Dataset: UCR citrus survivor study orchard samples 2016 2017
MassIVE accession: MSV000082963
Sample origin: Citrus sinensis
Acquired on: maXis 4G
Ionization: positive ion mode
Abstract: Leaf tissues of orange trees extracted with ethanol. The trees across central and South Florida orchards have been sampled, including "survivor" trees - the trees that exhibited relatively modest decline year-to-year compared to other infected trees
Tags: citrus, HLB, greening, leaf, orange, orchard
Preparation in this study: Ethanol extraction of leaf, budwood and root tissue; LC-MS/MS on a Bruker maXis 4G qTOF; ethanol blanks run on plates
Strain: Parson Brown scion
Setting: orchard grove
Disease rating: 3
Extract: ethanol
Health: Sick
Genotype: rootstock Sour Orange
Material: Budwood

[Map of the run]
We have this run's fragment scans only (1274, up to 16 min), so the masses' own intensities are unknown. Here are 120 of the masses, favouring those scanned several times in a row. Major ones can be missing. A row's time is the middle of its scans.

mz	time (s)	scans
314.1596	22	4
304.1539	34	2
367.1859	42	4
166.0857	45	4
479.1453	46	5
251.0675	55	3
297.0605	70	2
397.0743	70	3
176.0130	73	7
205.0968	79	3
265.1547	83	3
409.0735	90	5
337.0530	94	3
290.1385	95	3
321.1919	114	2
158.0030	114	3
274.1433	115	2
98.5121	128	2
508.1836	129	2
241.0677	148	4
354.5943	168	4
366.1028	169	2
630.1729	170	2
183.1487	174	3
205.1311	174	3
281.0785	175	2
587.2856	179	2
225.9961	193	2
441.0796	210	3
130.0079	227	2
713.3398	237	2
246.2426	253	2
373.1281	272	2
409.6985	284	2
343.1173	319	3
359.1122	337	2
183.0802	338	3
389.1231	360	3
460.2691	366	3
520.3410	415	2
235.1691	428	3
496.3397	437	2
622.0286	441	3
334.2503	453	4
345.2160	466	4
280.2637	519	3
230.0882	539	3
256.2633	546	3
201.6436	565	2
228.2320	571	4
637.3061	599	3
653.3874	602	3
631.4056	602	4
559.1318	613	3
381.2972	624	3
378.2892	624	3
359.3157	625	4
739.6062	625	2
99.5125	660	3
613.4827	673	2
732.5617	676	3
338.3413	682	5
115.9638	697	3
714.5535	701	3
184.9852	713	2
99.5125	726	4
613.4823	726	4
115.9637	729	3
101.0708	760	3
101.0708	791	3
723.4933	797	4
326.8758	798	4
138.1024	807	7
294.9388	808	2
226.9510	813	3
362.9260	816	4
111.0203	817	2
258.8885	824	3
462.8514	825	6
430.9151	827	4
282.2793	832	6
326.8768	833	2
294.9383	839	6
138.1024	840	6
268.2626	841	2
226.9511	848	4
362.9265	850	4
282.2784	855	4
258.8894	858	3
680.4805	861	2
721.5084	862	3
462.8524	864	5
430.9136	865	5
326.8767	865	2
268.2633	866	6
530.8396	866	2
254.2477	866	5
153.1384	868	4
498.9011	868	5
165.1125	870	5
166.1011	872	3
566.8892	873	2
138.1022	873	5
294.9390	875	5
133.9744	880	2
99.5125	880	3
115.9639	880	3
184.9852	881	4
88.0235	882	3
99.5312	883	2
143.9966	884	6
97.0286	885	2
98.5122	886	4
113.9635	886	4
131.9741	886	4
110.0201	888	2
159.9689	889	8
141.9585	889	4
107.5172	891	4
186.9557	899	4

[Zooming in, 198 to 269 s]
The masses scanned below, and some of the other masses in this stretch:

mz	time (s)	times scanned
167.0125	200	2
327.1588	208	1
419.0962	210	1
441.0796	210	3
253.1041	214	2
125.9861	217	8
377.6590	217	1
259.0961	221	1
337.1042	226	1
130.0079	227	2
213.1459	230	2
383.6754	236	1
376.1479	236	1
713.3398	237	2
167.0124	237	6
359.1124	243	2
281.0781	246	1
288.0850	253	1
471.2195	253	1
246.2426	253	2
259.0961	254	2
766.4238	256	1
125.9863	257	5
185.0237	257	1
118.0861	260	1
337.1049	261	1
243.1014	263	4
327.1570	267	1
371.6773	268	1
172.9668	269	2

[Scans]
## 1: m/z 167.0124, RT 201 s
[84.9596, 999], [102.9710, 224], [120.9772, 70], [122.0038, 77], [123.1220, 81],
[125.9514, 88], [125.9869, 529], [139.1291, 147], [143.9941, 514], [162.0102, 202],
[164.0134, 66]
Reads as inorganic or metal-containing ion.

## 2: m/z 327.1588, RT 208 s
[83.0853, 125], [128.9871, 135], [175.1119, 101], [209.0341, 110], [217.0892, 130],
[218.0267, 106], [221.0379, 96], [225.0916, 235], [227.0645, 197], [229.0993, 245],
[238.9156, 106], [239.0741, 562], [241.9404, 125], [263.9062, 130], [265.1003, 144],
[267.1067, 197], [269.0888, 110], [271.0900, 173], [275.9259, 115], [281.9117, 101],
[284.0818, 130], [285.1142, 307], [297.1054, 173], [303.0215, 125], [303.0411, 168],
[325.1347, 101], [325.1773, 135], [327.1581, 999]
Ion formula probably C20H23O4+. Some main peaks are unassigned, so the spectrum may be mixed.

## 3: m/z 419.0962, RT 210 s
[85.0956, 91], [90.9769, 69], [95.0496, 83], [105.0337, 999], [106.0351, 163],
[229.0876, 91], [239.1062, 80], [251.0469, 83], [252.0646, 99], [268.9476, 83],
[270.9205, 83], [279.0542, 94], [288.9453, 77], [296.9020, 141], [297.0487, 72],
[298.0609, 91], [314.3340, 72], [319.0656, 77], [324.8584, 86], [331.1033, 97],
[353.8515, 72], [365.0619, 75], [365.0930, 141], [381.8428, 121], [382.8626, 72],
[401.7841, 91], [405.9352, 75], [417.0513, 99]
Ion formula probably C20H19O10+. A better scan would help confirm this.

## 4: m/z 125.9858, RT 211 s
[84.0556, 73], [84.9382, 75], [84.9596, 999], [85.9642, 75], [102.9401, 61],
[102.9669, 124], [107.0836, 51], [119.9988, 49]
Probably not a sample metabolite as such: calcium adduct ion, CaC3H4NO2+.

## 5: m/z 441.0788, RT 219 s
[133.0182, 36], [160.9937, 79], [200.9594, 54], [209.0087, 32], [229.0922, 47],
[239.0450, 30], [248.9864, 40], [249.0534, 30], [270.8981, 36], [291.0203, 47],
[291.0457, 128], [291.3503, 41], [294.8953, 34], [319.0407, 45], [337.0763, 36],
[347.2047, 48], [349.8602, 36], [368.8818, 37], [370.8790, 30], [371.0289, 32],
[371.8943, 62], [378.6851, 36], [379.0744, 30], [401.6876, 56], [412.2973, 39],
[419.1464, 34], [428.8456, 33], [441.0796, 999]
Ion formula probably C20H18NaO10+. A better scan would help confirm this.

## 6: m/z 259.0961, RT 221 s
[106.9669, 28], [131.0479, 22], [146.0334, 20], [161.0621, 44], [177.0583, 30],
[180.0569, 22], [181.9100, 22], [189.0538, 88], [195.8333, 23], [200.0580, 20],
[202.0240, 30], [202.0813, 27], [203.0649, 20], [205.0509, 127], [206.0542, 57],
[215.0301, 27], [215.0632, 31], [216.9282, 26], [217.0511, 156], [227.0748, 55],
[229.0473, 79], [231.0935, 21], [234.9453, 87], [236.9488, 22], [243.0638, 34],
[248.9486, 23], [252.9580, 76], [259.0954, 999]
Ion C15H15O4+, likely [M+H]+ of C15H14O4; structure open.

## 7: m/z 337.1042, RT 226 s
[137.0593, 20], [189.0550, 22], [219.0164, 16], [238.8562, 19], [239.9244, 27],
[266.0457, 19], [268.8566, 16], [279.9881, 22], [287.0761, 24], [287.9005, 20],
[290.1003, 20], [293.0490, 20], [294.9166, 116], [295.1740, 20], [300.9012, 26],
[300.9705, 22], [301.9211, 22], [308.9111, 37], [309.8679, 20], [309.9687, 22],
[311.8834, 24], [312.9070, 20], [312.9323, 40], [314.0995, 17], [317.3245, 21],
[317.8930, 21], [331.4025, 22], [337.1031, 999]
Ion formula probably C18H18NaO5+. This ion alone may not settle the call.

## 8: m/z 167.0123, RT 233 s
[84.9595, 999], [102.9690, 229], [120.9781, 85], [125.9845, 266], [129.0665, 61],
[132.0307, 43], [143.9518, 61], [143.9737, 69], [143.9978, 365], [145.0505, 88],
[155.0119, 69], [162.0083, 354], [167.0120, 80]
Reads as inorganic or metal-containing ion.

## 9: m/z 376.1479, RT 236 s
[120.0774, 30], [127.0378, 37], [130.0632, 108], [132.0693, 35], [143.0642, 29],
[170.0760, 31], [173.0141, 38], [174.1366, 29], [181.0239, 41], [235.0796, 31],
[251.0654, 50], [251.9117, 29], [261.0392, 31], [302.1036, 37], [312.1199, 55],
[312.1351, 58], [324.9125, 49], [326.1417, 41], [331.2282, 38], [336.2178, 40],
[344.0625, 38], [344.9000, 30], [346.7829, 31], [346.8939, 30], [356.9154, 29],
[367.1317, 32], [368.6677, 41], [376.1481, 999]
Ion formula probably C18H22N3O6+. A better scan would help confirm this.

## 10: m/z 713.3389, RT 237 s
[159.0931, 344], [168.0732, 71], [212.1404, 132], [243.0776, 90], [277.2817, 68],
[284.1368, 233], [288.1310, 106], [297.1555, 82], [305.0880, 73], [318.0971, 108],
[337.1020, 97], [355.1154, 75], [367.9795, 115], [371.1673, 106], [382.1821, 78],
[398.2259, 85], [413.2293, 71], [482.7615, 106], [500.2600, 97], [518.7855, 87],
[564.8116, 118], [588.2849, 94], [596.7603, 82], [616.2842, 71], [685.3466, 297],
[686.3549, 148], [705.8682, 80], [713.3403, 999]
Mass differences fit CO to 685.3466. Ion C37H45N8O7+, likely [M+H]+ of C37H44N8O7; structure open. Class: Carboxylic acids and derivatives. A better scan would help confirm this.
Chance of each structure for C37H44N8O7 [M+H]+: CC1NC(=O)CNC(=O)CNC(=O)C(Cc2ccccc2)NC(=O)C(Cc2c[nH]c3ccccc23)NC(=O)C2CCCN2C(=O)C2CCCN2C1=O (in silico) (19%); other (81%)

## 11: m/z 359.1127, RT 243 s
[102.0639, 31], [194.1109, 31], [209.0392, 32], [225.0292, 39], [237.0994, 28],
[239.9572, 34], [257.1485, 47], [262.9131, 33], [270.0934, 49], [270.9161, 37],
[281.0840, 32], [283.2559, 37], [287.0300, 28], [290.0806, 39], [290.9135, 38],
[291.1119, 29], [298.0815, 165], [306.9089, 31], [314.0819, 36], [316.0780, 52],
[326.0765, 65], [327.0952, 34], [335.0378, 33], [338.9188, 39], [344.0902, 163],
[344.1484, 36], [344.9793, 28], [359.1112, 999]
Ion formula probably C19H19O7+.

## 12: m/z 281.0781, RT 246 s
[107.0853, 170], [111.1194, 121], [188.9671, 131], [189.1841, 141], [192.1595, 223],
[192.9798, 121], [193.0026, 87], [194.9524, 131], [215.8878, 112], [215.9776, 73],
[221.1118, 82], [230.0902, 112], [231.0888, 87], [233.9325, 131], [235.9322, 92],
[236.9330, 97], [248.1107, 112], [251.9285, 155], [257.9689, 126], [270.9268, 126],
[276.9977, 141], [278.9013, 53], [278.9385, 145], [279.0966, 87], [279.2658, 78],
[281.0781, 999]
Ion formula probably C15H14NaO4+. This ion alone may not settle the call. Some main peaks are unassigned, so the spectrum may be mixed.

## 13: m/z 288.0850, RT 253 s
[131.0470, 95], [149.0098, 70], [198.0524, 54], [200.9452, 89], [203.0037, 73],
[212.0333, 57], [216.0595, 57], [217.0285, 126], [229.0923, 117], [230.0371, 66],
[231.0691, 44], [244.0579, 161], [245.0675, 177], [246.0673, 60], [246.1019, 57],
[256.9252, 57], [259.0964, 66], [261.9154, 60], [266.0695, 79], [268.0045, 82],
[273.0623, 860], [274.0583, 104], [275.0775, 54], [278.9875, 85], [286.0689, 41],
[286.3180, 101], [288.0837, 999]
Ion C15H14NO5+, likely [M+H]+ of C15H13NO5; structure open. A better scan would help confirm this.

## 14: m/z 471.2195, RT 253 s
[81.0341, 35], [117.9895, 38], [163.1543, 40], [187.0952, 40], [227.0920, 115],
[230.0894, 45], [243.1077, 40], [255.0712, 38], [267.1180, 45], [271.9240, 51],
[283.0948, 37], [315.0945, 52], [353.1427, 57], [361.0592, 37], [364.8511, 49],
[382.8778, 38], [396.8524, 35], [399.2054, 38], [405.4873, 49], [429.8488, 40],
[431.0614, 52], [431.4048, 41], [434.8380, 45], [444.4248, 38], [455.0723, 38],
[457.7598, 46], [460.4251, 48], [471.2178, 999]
Composition C21H36NaO10+; not identified further. A better scan would help confirm this.

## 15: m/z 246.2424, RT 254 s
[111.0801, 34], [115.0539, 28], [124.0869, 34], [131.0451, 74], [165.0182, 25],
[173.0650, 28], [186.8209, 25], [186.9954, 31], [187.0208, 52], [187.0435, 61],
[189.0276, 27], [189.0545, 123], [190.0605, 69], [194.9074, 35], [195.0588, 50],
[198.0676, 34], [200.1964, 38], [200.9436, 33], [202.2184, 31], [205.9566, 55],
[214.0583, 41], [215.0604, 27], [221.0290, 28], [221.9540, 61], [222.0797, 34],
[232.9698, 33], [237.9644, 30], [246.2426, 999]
Ion formula probably C14H32NO2+. A better scan would help confirm this.

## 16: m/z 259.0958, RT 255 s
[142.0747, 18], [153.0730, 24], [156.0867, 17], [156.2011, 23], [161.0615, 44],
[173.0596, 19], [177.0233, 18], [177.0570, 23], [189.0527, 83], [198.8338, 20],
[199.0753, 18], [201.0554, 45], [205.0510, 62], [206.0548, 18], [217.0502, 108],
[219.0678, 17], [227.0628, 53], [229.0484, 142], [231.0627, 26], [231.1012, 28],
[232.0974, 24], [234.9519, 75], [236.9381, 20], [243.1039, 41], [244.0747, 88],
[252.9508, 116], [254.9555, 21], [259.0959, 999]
Mass differences fit CO to 231.1012, C2H4 to 231.0627, C3H6 to 217.0502, C2H4O2 to 199.0753. Composition C15H15O4+; not identified further.

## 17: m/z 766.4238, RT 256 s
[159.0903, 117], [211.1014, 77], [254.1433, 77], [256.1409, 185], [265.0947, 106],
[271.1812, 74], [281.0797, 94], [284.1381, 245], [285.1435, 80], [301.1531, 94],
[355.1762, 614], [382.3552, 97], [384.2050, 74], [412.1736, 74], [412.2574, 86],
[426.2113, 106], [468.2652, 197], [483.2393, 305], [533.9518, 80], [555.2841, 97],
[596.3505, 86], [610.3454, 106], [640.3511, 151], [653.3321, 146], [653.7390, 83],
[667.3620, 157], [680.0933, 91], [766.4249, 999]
Ion C38H56N9O8+, likely [M+H]+ of C38H55N9O8; structure open. A better scan would help confirm this.

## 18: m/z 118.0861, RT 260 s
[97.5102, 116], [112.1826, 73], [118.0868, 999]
Ion formula probably C5H12NO2+. A better scan would help confirm this.

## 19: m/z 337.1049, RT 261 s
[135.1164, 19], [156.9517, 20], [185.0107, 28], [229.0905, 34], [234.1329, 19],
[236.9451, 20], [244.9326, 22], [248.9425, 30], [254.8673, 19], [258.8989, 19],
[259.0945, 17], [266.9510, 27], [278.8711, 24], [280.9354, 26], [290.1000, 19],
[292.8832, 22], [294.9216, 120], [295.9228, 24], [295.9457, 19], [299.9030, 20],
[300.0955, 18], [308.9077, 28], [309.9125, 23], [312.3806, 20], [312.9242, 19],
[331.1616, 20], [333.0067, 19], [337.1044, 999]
Ion formula probably C18H18NaO5+. This ion alone may not settle the call.

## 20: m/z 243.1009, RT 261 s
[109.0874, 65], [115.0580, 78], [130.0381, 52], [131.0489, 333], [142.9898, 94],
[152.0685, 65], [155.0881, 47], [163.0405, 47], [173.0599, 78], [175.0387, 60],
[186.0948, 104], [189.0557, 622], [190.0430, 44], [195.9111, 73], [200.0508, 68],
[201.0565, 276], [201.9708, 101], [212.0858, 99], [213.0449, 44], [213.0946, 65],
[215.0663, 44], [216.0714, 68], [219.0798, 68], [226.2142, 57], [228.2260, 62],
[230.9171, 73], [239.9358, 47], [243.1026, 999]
Ion C15H15O3+, likely [M+H]+ of C15H14O3; structure open.

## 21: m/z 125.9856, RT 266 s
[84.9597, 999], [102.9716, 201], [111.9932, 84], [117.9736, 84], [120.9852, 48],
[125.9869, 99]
Probably not a sample metabolite as such: calcium adduct ion, CaC3H4NO2+.

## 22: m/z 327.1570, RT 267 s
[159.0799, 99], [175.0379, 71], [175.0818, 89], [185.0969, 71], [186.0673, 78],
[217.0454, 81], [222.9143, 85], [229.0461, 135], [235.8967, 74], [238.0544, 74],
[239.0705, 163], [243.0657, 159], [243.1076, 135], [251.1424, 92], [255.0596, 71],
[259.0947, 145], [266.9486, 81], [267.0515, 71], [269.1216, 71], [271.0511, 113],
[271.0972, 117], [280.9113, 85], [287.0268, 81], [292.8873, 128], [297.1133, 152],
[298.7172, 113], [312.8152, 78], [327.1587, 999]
Mass differences fit C5H8 to 259.0947. Ion formula probably C20H23O4+. A better scan would help confirm this.

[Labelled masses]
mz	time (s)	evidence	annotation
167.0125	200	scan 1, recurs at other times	probably an inorganic or metal-containing ion (perhaps background, or a peak's tail)
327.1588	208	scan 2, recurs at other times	tentatively C20H23O4+ (the spectrum may be mixed) (perhaps background, or a peak's tail)
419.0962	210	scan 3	tentatively C20H19O10+
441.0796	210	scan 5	tentatively C20H18NaO10+
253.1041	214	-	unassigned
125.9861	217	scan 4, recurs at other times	probably a calcium adduct ion (perhaps background, or a peak's tail)
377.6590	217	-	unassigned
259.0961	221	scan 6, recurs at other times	probably C15H14O4 [M+H]+ (perhaps background, or a peak's tail)
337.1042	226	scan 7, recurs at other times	tentatively C18H18NaO5+ (perhaps background, or a peak's tail)
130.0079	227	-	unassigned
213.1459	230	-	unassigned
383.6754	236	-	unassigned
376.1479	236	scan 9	tentatively C18H22N3O6+
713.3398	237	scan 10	probably C37H44N8O7 [M+H]+
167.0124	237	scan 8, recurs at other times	probably an inorganic or metal-containing ion (perhaps background, or a peak's tail)
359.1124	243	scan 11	tentatively C19H19O7+
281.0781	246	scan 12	tentatively C15H14NaO4+ (the spectrum may be mixed)
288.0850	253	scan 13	probably C15H13NO5 [M+H]+
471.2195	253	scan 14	probably C21H36NaO10+
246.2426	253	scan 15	tentatively C14H32NO2+
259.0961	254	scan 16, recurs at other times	probably C15H15O4+ (perhaps background, or a peak's tail)
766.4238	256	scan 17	probably C38H55N9O8 [M+H]+
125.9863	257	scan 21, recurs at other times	probably a calcium adduct ion (perhaps background, or a peak's tail)
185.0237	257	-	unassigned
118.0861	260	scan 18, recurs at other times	tentatively C5H12NO2+ (perhaps background, or a peak's tail)
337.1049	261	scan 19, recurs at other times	tentatively C18H18NaO5+ (perhaps background, or a peak's tail)
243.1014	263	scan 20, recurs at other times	probably C15H14O3 [M+H]+ (perhaps background, or a peak's tail)
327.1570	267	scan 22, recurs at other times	tentatively C20H23O4+ (perhaps background, or a peak's tail)
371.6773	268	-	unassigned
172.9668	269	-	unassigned